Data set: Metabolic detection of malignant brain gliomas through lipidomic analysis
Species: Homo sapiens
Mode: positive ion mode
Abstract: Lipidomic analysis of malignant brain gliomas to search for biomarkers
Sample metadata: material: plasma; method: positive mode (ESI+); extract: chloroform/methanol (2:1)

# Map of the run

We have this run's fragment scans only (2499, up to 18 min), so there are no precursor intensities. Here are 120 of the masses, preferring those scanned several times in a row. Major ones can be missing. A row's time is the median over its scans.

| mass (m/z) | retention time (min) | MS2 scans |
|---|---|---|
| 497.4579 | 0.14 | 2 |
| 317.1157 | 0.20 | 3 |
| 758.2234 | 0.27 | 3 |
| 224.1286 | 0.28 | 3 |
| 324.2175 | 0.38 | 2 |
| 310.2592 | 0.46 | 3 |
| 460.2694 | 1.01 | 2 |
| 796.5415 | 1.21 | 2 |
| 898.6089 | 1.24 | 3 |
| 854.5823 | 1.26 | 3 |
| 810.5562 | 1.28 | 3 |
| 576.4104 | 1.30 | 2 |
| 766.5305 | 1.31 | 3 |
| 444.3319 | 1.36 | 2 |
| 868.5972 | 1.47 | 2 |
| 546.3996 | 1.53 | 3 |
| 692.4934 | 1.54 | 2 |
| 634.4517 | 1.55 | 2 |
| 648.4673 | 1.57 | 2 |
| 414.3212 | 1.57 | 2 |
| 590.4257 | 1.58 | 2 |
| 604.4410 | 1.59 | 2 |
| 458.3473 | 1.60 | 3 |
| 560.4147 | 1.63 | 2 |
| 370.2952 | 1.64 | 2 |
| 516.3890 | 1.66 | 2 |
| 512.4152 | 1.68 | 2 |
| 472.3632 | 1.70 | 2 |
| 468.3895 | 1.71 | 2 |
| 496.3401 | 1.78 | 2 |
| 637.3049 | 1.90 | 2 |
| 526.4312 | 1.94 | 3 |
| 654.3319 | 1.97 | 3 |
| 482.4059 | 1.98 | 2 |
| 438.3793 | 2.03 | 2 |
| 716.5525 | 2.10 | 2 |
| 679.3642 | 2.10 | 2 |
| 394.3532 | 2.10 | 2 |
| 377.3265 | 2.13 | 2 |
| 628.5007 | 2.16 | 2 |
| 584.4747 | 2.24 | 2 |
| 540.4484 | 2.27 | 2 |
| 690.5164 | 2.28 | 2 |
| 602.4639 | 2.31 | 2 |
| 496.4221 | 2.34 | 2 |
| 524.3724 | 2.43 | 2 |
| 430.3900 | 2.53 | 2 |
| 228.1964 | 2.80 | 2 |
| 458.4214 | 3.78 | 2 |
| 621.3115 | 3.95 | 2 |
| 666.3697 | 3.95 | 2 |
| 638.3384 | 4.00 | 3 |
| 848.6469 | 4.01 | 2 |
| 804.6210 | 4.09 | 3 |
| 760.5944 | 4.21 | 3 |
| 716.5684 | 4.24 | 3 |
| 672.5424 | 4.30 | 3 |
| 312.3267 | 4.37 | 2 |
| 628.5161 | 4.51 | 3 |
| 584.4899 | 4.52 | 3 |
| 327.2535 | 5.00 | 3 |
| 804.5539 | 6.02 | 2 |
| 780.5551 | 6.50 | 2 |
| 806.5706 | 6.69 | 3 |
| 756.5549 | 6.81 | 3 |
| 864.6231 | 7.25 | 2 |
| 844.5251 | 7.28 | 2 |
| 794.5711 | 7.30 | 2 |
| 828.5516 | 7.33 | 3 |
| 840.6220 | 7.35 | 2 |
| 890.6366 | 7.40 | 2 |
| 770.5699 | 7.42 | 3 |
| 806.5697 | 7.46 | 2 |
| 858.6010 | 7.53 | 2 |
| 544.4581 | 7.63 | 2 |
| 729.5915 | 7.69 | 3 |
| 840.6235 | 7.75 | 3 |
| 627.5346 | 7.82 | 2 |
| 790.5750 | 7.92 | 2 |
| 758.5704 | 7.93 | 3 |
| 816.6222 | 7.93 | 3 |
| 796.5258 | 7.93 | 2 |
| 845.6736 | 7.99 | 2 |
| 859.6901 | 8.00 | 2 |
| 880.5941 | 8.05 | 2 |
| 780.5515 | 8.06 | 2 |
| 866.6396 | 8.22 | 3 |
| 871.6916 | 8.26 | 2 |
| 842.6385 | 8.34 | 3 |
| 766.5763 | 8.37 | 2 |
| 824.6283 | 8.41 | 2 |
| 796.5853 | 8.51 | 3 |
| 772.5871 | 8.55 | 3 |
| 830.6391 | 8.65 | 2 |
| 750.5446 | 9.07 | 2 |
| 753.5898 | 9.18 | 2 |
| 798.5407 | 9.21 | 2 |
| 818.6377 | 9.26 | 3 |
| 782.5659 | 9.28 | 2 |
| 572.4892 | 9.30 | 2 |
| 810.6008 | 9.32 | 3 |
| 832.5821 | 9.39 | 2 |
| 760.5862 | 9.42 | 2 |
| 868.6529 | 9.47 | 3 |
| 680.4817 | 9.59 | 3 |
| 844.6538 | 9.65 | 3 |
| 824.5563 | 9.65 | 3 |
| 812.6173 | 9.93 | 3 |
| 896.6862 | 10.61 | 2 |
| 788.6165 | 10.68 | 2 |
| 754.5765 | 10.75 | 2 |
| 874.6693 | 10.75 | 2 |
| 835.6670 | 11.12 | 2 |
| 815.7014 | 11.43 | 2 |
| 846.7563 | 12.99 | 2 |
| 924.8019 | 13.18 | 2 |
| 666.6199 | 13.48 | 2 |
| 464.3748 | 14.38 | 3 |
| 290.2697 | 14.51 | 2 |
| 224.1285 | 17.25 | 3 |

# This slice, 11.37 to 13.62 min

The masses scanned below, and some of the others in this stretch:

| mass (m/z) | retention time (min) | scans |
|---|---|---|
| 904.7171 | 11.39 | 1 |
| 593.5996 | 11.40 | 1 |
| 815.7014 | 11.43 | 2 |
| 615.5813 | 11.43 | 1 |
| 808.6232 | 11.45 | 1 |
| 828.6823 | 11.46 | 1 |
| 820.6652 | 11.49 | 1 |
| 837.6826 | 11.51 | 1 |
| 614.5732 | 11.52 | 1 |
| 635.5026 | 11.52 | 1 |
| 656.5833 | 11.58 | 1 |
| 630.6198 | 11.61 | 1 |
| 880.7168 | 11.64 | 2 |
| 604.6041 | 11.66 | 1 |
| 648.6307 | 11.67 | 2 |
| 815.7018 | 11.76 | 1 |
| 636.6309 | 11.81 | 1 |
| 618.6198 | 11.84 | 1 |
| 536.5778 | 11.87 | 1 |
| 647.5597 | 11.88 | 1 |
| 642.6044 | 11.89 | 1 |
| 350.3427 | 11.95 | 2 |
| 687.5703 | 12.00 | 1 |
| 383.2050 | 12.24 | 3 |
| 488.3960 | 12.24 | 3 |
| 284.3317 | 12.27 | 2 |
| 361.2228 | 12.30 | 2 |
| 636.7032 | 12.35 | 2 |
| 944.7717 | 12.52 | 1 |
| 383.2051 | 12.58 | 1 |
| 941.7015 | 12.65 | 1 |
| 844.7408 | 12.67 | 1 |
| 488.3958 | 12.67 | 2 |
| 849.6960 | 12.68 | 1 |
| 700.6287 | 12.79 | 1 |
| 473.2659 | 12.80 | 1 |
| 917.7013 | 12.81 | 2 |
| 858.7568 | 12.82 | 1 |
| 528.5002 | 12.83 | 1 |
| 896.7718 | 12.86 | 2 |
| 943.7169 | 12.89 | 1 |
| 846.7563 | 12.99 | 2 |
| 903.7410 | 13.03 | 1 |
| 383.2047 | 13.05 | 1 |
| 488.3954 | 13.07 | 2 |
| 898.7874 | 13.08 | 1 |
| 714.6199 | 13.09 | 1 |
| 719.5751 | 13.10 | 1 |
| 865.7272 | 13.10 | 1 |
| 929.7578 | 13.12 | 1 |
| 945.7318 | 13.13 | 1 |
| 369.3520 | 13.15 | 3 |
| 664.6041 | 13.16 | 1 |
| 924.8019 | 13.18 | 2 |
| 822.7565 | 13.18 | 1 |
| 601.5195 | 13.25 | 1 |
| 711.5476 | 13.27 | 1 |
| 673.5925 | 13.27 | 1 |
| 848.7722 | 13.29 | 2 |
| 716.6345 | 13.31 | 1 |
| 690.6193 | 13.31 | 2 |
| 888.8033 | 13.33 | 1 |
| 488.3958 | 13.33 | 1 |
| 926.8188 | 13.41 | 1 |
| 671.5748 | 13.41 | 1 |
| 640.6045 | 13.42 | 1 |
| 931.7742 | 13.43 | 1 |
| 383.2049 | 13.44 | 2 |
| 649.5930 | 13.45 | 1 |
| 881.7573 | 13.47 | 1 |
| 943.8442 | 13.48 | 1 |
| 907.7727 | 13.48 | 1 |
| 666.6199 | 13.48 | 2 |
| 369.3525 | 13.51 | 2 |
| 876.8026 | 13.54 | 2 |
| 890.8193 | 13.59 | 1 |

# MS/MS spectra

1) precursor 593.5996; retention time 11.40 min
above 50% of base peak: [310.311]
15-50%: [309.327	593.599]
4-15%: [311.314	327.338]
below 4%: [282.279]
Likely CCCCCCCCCCCCCCCCCC(=O)NCCNC(=O)CCCCCCCCCCCCCCCCC or a close isomer (C38H76N2O2, [M+H]+). Confidence 0.75. Class: Fatty Acyls.
Assigned peaks: m/z 593.599 C38H77N2O2+ (precursor) | m/z 327.338 C20H43N2O+ | m/z 310.311 C20H40NO+ | m/z 309.327 C20H41N2+

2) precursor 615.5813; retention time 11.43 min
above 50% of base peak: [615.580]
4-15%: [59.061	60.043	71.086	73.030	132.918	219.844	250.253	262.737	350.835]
Comes out with scan 1, and together they fit one molecule, C38H76N2O2, as [M+H]+ there and [M+Na]+ here. That would make the ion C38H76N2NaO2+.

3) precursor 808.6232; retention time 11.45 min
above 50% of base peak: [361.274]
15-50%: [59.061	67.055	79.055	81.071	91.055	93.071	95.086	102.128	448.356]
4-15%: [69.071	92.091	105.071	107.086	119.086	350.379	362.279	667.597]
Ion formula C47H87NO7P+; adduct and structure open. Confidence 0.93. Class: Glycerophospholipids.
Assigned peaks: m/z 448.356 C24H51NO4P+ | m/z 350.379 C24H48N+ | m/z 119.086 C9H11+ | m/z 107.086 C8H11+ | m/z 105.071 C8H9+ | m/z 102.128 C6H16N+ | m/z 95.086 C7H11+ | m/z 93.071 C7H9+ | m/z 91.055 C7H7+ | m/z 81.071 C6H9+ | m/z 79.055 C6H7+ | m/z 69.071 C5H9+ | m/z 67.055 C5H7+

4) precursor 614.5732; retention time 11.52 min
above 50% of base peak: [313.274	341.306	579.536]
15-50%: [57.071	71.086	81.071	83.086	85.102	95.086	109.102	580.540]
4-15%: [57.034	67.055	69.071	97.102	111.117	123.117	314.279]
The fragments point to diacylglycerol: DG 16:0_18:0, C37H72O5, [M+NH4]+. Branching and the place of the chain on the backbone are not determined.
Assigned peaks: m/z 579.536 C37H71O4+ | m/z 341.306 C21H41O3+ | m/z 313.274 C19H37O3+ | m/z 123.117 C9H15+ | m/z 111.117 C8H15+ | m/z 109.102 C8H13+ | m/z 97.102 C7H13+ | m/z 95.086 C7H11+ | m/z 85.102 C6H13+ | m/z 83.086 C6H11+ | m/z 81.071 C6H9+ | m/z 71.086 C5H11+ | m/z 69.071 C5H9+ | m/z 67.055 C5H7+ | m/z 57.071 C4H9+ | m/z 57.034 C3H5O+

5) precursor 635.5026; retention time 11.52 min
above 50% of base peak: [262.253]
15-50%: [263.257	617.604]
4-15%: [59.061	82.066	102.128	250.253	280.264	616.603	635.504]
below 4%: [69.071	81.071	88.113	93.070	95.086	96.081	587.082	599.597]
Appears at about the same time as scan 4, and together they fit one molecule, C37H72O5, as [M+NH4]+ there and [M+K]+ here. The ion is then C37H72KO5+.

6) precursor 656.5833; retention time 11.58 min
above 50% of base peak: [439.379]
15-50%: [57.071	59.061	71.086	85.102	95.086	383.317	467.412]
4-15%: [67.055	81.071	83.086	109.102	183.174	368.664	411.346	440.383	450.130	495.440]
Level 3: TG 36:0 | C39H74O6 | [M+NH4]+. Sum composition; the individual chains are not resolved.
Assigned peaks: m/z 467.412 C29H55O4+ | m/z 439.379 C27H51O4+ | m/z 383.317 C23H43O4+ | m/z 109.102 C8H13+ | m/z 95.086 C7H11+ | m/z 85.102 C6H13+ | m/z 83.086 C6H11+ | m/z 81.071 C6H9+ | m/z 71.086 C5H11+ | m/z 67.055 C5H7+ | m/z 57.071 C4H9+

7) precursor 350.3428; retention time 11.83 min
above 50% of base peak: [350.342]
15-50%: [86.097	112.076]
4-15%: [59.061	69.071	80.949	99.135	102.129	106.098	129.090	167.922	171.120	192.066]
C23H44NO+; most likely C23H43NO as [M+H]+. No structure assigned. Confidence 0.87. Class: Piperidines.
Assigned peaks: m/z 350.342 C23H44NO+ (precursor) | m/z 112.076 C6H10NO+ | m/z 102.129 C6H16N+ | m/z 86.097 C5H12N+ | m/z 69.071 C5H9+

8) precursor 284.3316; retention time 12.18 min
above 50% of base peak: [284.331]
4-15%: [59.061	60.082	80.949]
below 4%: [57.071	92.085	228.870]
Ion formula C19H42N+; adduct and structure open.

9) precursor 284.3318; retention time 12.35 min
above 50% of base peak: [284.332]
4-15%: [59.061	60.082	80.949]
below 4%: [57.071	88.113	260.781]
Ion formula C19H42N+; adduct and structure open.

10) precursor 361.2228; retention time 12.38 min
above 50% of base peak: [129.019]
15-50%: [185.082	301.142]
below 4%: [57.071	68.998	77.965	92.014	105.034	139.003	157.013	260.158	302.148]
[M+H]+ of C18H32O7, probably Tributyl citrate, CCCCOC(=O)CC(O)(CC(=O)OCCCC)C(=O)OCCCC. Confidence 0.86. Class: Carboxylic acids and derivatives.
Structure candidates for C18H32O7 [M+H]+, most likely first: Tributyl citrate, CCCCOC(=O)CC(O)(CC(=O)OCCCC)C(=O)OCCCC (0.86) | tris(2-methylpropyl) 2-hydroxypropane-1,2,3-tricarboxylate, CC(C)COC(=O)CC(O)(CC(=O)OCC(C)C)C(=O)OCC(C)C (0.04) | something else (0.10)
Assigned peaks: m/z 185.082 C9H13O4+ | m/z 129.019 C5H5O4+

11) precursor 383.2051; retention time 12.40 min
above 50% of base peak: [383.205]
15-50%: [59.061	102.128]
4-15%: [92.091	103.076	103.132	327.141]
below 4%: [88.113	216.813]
Ion formula C18H32NaO7+; adduct and structure open. This ion alone may not settle the call.

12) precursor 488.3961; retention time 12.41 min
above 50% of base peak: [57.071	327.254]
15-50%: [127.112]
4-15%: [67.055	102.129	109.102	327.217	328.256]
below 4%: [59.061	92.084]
Tentative composition C27H54NO6+.
Assigned peaks: m/z 327.254 C19H35O4+ | m/z 127.112 C8H15O+ | m/z 109.102 C8H13+ | m/z 67.055 C5H7+ | m/z 57.071 C4H9+

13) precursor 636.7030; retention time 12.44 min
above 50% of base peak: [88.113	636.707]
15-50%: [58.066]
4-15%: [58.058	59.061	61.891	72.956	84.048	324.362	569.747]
Tentative composition C43H90NO+. Confidence 0.67.
Assigned peaks: m/z 636.707 C43H90NO+ (precursor) | m/z 88.113 C5H14N+ | m/z 58.066 C3H8N+

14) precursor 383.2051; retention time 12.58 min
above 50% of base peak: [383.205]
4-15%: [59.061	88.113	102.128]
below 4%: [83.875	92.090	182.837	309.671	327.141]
Ion formula C18H32NaO7+; adduct and structure open. This ion alone may not settle the call.

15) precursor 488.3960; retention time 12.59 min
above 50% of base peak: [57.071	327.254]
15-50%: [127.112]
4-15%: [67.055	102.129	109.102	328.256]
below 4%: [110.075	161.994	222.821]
Tentative composition C27H54NO6+.
Assigned peaks: m/z 327.254 C19H35O4+ | m/z 127.112 C8H15O+ | m/z 109.102 C8H13+ | m/z 67.055 C5H7+ | m/z 57.071 C4H9+

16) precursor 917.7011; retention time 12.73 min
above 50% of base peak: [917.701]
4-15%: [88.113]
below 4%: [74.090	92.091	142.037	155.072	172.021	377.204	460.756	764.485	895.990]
By mass alone: 155.072 C8H11O3+, 88.113 C5H14N+. No formula scored well. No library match.

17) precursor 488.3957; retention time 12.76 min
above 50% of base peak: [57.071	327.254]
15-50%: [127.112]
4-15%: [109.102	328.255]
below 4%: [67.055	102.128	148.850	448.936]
Tentative composition C27H54NO6+.
Assigned peaks: m/z 327.254 C19H35O4+ | m/z 127.112 C8H15O+ | m/z 109.102 C8H13+ | m/z 57.071 C4H9+

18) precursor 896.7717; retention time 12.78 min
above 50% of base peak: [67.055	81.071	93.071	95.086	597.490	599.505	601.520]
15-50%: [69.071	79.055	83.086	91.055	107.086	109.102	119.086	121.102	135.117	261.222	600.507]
Level 3: TG 54:6 | C57H98O6 | [M+NH4]+. Only the total of carbons and double bonds is known.
Assigned peaks: m/z 601.520 C39H69O4+ | m/z 599.505 C39H67O4+ | m/z 597.490 C39H65O4+ | m/z 261.222 C18H29O+ | m/z 135.117 C10H15+ | m/z 121.102 C9H13+ | m/z 119.086 C9H11+ | m/z 109.102 C8H13+ | m/z 107.086 C8H11+ | m/z 95.086 C7H11+ | m/z 93.071 C7H9+ | m/z 91.055 C7H7+ | m/z 83.086 C6H11+ | m/z 81.071 C6H9+ | m/z 79.055 C6H7+ | m/z 69.071 C5H9+ | m/z 67.055 C5H7+

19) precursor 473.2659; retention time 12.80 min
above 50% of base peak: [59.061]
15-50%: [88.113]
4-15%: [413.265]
By mass alone: 88.113 C5H14N+, 59.061 C2H7N2+. No formula scored well. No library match.

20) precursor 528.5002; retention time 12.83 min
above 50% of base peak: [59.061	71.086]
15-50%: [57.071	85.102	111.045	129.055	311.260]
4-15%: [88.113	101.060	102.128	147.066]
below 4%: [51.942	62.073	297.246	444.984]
C32H66NO4+; most likely C32H62O4 as [M+NH4]+. No structure assigned. Confidence 0.91. Class: Fatty Acyls.
Structure candidates for C32H62O4 [M+NH4]+, most likely first: bis(11-methyldodecyl) hexanedioate, CC(C)CCCCCCCCCCOC(=O)CCCCC(=O)OCCCCCCCCCCC(C)C (0.16) | ditridecyl hexanedioate, CCCCCCCCCCCCCOC(=O)CCCCC(=O)OCCCCCCCCCCCCC (0.12) | something else (0.72)
Assigned peaks: m/z 147.066 C6H11O4+ | m/z 129.055 C6H9O3+ | m/z 111.045 C6H7O2+ | m/z 101.060 C5H9O2+ | m/z 85.102 C6H13+ | m/z 71.086 C5H11+ | m/z 57.071 C4H9+

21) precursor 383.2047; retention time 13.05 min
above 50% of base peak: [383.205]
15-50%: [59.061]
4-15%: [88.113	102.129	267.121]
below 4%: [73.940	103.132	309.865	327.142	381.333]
Ion formula C18H32NaO7+; adduct and structure open. This ion alone may not settle the call.

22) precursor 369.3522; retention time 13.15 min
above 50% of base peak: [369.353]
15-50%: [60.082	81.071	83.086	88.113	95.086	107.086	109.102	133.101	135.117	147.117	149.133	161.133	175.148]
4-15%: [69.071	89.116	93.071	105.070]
Tentative composition C27H45+. Confidence 0.78. Class: Steroids and steroid derivatives. Possibly formed in the source.
Assigned peaks: m/z 369.353 C27H45+ (precursor) | m/z 175.148 C13H19+ | m/z 161.133 C12H17+ | m/z 149.133 C11H17+ | m/z 147.117 C11H15+ | m/z 135.117 C10H15+ | m/z 133.101 C10H13+ | m/z 109.102 C8H13+ | m/z 107.086 C8H11+ | m/z 105.070 C8H9+ | m/z 95.086 C7H11+ | m/z 93.071 C7H9+ | m/z 83.086 C6H11+ | m/z 81.071 C6H9+ | m/z 69.071 C5H9+

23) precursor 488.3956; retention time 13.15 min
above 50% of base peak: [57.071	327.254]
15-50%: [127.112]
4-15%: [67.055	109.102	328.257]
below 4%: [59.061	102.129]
Tentative composition C27H54NO6+.
Assigned peaks: m/z 327.254 C19H35O4+ | m/z 127.112 C8H15O+ | m/z 109.102 C8H13+ | m/z 67.055 C5H7+ | m/z 57.071 C4H9+

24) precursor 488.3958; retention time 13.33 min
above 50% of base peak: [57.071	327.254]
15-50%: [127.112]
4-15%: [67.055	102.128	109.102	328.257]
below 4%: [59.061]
Tentative composition C27H54NO6+.
Assigned peaks: m/z 327.254 C19H35O4+ | m/z 127.112 C8H15O+ | m/z 109.102 C8H13+ | m/z 67.055 C5H7+ | m/z 57.071 C4H9+

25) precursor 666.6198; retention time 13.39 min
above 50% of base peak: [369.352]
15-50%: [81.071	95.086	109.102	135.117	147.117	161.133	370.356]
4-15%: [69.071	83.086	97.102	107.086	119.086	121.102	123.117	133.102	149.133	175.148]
CE 18:2, C45H76O2, [M+NH4]+; cholesteryl ester by its class-specific fragments.
Assigned peaks: m/z 369.352 C27H45+ | m/z 175.148 C13H19+ | m/z 161.133 C12H17+ | m/z 149.133 C11H17+ | m/z 147.117 C11H15+ | m/z 135.117 C10H15+ | m/z 133.102 C10H13+ | m/z 123.117 C9H15+ | m/z 121.102 C9H13+ | m/z 119.086 C9H11+ | m/z 109.102 C8H13+ | m/z 107.086 C8H11+ | m/z 97.102 C7H13+ | m/z 95.086 C7H11+ | m/z 83.086 C6H11+ | m/z 81.071 C6H9+ | m/z 69.071 C5H9+

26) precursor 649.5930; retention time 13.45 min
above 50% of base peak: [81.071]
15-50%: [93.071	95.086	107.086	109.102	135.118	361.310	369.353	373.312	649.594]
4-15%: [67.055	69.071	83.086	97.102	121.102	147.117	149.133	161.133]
Comes out with scan 25, and the two masses fit one molecule, C45H76O2, as [M+NH4]+ there and [M+H]+ here. That would make the ion C45H77O2+.
Assigned peaks: m/z 649.594 C45H77O2+ (precursor) | m/z 373.312 C25H41O2+ | m/z 369.353 C27H45+ | m/z 361.310 C24H41O2+ | m/z 161.133 C12H17+ | m/z 149.133 C11H17+ | m/z 147.117 C11H15+ | m/z 135.118 C10H15+ | m/z 121.102 C9H13+ | m/z 109.102 C8H13+ | m/z 107.086 C8H11+ | m/z 97.102 C7H13+ | m/z 95.086 C7H11+ | m/z 93.071 C7H9+ | m/z 83.086 C6H11+ | m/z 81.071 C6H9+ | m/z 69.071 C5H9+ | m/z 67.055 C5H7+

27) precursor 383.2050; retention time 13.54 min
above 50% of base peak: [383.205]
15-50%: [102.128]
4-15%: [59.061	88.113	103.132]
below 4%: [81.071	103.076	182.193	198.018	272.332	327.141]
Tentative composition C18H32NaO7+. This scan alone may not settle the call.

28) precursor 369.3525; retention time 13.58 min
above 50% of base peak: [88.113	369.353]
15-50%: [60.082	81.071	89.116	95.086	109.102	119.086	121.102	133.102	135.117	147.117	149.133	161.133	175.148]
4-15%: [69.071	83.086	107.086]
Tentative composition C27H45+. Confidence 0.78. Class: Steroids and steroid derivatives. Possibly formed in the source.
Assigned peaks: m/z 369.353 C27H45+ (precursor) | m/z 175.148 C13H19+ | m/z 161.133 C12H17+ | m/z 149.133 C11H17+ | m/z 147.117 C11H15+ | m/z 135.117 C10H15+ | m/z 133.102 C10H13+ | m/z 121.102 C9H13+ | m/z 119.086 C9H11+ | m/z 109.102 C8H13+ | m/z 107.086 C8H11+ | m/z 95.086 C7H11+ | m/z 83.086 C6H11+ | m/z 81.071 C6H9+ | m/z 69.071 C5H9+

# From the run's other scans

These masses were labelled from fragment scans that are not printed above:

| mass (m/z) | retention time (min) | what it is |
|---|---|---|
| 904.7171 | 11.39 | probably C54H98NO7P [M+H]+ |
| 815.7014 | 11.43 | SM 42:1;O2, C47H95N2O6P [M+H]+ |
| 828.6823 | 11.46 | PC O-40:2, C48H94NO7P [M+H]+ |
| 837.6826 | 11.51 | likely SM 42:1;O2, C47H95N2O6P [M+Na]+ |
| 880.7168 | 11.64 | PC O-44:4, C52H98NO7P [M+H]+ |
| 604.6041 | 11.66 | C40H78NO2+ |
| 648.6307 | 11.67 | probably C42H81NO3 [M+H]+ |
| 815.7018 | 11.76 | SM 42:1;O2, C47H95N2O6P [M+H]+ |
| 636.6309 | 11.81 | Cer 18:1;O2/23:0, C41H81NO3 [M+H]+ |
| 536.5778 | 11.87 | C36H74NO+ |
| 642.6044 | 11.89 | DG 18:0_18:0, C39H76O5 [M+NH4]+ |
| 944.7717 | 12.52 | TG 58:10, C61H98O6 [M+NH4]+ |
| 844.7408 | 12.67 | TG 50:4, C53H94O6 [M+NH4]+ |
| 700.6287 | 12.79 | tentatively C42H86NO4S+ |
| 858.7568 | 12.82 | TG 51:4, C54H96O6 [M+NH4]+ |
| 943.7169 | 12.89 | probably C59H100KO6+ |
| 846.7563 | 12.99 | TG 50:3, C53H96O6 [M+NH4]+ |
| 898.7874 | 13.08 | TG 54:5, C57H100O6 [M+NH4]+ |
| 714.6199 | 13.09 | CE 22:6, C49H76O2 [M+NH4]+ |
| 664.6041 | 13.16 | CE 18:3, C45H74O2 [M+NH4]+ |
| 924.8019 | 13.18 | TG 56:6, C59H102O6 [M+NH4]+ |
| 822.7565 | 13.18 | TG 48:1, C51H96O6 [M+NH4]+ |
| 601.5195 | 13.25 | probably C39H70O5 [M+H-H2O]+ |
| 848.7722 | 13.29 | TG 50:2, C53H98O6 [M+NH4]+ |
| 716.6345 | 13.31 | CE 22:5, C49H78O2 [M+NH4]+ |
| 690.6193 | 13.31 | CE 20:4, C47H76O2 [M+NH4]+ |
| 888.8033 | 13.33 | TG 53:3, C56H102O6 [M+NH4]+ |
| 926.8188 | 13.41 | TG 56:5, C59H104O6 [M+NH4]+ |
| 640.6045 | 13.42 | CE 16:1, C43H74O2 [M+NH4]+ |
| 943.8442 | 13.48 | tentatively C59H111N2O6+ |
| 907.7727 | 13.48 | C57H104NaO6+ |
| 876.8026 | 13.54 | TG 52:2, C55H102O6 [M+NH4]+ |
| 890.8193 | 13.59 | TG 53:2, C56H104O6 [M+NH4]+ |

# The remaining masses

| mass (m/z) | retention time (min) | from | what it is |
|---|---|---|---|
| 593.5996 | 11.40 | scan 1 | likely CCCCCCCCCCCCCCCCCC(=O)NCCNC(=O)CCCCCCCCCCCCCCCCC or an isomer, C38H76N2O2 [M+H]+, usually a lab contaminant |
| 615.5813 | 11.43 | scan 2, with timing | probably [M+Na]+ of the molecule that gives 593.5996 (C38H76N2O2), usually a lab contaminant |
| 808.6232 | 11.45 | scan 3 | C47H87NO7P+ |
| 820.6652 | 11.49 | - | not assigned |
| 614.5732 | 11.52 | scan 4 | DG 16:0_18:0, C37H72O5 [M+NH4]+ |
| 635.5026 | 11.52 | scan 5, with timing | probably [M+K]+ of the molecule that gives 614.5732 (DG 16:0_18:0) |
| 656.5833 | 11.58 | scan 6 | TG 36:0, C39H74O6 [M+NH4]+ |
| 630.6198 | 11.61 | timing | probably [M+H-H2O]+ of the molecule that gives 648.6307 (C42H81NO3) |
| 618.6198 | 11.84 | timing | probably [M+H-H2O]+ of the molecule that gives 636.6309 (Cer 18:1;O2/23:0) |
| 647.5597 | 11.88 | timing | probably [M+Na]+ of the molecule that gives 642.6044 (DG 18:0_18:0) |
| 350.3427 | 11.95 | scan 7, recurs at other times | probably C23H43NO [M+H]+ (perhaps background, or a peak's tail) |
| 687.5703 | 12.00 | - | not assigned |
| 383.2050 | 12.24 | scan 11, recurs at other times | probably C18H32NaO7+ (perhaps background, or a peak's tail) |
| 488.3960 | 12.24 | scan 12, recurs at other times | tentatively C27H54NO6+ (perhaps background, or a peak's tail) |
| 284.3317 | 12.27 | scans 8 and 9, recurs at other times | probably C19H42N+ (perhaps background, or a peak's tail) |
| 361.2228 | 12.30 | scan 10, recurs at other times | likely Tributyl citrate, C18H32O7 [M+H]+, usually a lab contaminant (perhaps background, or a peak's tail) |
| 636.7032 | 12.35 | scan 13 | tentatively C43H90NO+ |
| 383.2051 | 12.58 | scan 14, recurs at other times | probably C18H32NaO7+ (perhaps background, or a peak's tail) |
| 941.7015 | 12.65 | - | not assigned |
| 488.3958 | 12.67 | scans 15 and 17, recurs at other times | tentatively C27H54NO6+ (perhaps background, or a peak's tail) |
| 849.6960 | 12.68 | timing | probably [M+Na]+ of the molecule that gives 844.7408 (TG 50:4) |
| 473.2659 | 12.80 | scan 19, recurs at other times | not assigned (perhaps background, or a peak's tail) |
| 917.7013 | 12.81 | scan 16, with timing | probably [M+K]+ of the molecule that gives 896.7718 (TG 54:6) |
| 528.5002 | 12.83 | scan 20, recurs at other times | probably C32H62O4 [M+NH4]+ (perhaps background, or a peak's tail) |
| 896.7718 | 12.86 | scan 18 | TG 54:6, C57H98O6 [M+NH4]+ |
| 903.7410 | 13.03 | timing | probably [M+Na]+ of the molecule that gives 898.7874 (TG 54:5) |
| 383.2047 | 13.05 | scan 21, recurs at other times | probably C18H32NaO7+ (perhaps background, or a peak's tail) |
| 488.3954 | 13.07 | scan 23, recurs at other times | tentatively C27H54NO6+ (perhaps background, or a peak's tail) |
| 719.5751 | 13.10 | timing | probably [M+Na]+ of the molecule that gives 714.6199 (CE 22:6) |
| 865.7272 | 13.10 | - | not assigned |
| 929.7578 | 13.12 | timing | probably [M+Na]+ of the molecule that gives 924.8019 (TG 56:6) |
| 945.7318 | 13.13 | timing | probably [M+K]+ of the molecule that gives 924.8019 (TG 56:6) |
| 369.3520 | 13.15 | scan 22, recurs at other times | tentatively C27H45+ (perhaps background, or a peak's tail) |
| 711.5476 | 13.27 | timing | probably [M+K]+ of the molecule that gives 690.6193 (CE 20:4) |
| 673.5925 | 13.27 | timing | probably [M+H]+ of the molecule that gives 690.6193 (CE 20:4) |
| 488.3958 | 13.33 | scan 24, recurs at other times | tentatively C27H54NO6+ (perhaps background, or a peak's tail) |
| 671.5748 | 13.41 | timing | probably [M+Na]+ of the molecule that gives 666.6199 (CE 18:2) |
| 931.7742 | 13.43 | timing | probably [M+Na]+ of the molecule that gives 926.8188 (TG 56:5) |
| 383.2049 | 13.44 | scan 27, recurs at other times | tentatively C18H32NaO7+ (perhaps background, or a peak's tail) |
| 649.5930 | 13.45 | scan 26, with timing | probably [M+H]+ of the molecule that gives 666.6199 (CE 18:2) |
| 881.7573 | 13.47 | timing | probably [M+Na]+ of the molecule that gives 876.8026 (TG 52:2) |
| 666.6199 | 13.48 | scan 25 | CE 18:2, C45H76O2 [M+NH4]+ |
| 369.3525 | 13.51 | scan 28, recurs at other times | tentatively C27H45+ (perhaps background, or a peak's tail) |

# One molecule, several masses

- At 11.40 min, 2 masses probably come from one molecule, likely CCCCCCCCCCCCCCCCCC(=O)NCCNC(=O)CCCCCCCCCCCCCCCCC or an isomer (C38H76N2O2), usually a lab contaminant: 593.5996 [M+H]+ and 615.5813 [M+Na]+.
- At 11.52 min, 2 masses probably come from one molecule, DG 16:0_18:0 (C37H72O5): 614.5732 [M+NH4]+ and 635.5026 [M+K]+.
- At 11.67 min, 2 masses probably come from one molecule, C42H81NO3: 648.6307 [M+H]+ and 630.6198 [M+H-H2O]+.
- At 11.81 min, 2 masses probably come from one molecule, Cer 18:1;O2/23:0 (C41H81NO3): 636.6309 [M+H]+ and 618.6198 [M+H-H2O]+.
- At 11.89 min, 2 masses probably come from one molecule, DG 18:0_18:0 (C39H76O5): 642.6044 [M+NH4]+ and 647.5597 [M+Na]+.
- At 12.67 min, 2 masses probably come from one molecule, TG 50:4 (C53H94O6): 844.7408 [M+NH4]+ and 849.6960 [M+Na]+.
- At 12.86 min, 2 masses probably come from one molecule, TG 54:6 (C57H98O6): 896.7718 [M+NH4]+ and 917.7013 [M+K]+.
- At 13.08 min, 2 masses probably come from one molecule, TG 54:5 (C57H100O6): 898.7874 [M+NH4]+ and 903.7410 [M+Na]+.
- At 13.09 min, 2 masses probably come from one molecule, CE 22:6 (C49H76O2): 714.6199 [M+NH4]+ and 719.5751 [M+Na]+.
- At 13.18 min, 3 masses probably come from one molecule, TG 56:6 (C59H102O6): 924.8019 [M+NH4]+, 929.7578 [M+Na]+ and 945.7318 [M+K]+.
- At 13.31 min, 3 masses probably come from one molecule, CE 20:4 (C47H76O2): 690.6193 [M+NH4]+, 673.5925 [M+H]+ and 711.5476 [M+K]+.
- At 13.41 min, 2 masses probably come from one molecule, TG 56:5 (C59H104O6): 926.8188 [M+NH4]+ and 931.7742 [M+Na]+.
- At 13.48 min, 3 masses probably come from one molecule, CE 18:2 (C45H76O2): 666.6199 [M+NH4]+, 649.5930 [M+H]+ and 671.5748 [M+Na]+.
- At 13.54 min, 2 masses probably come from one molecule, TG 52:2 (C55H102O6): 876.8026 [M+NH4]+ and 881.7573 [M+Na]+.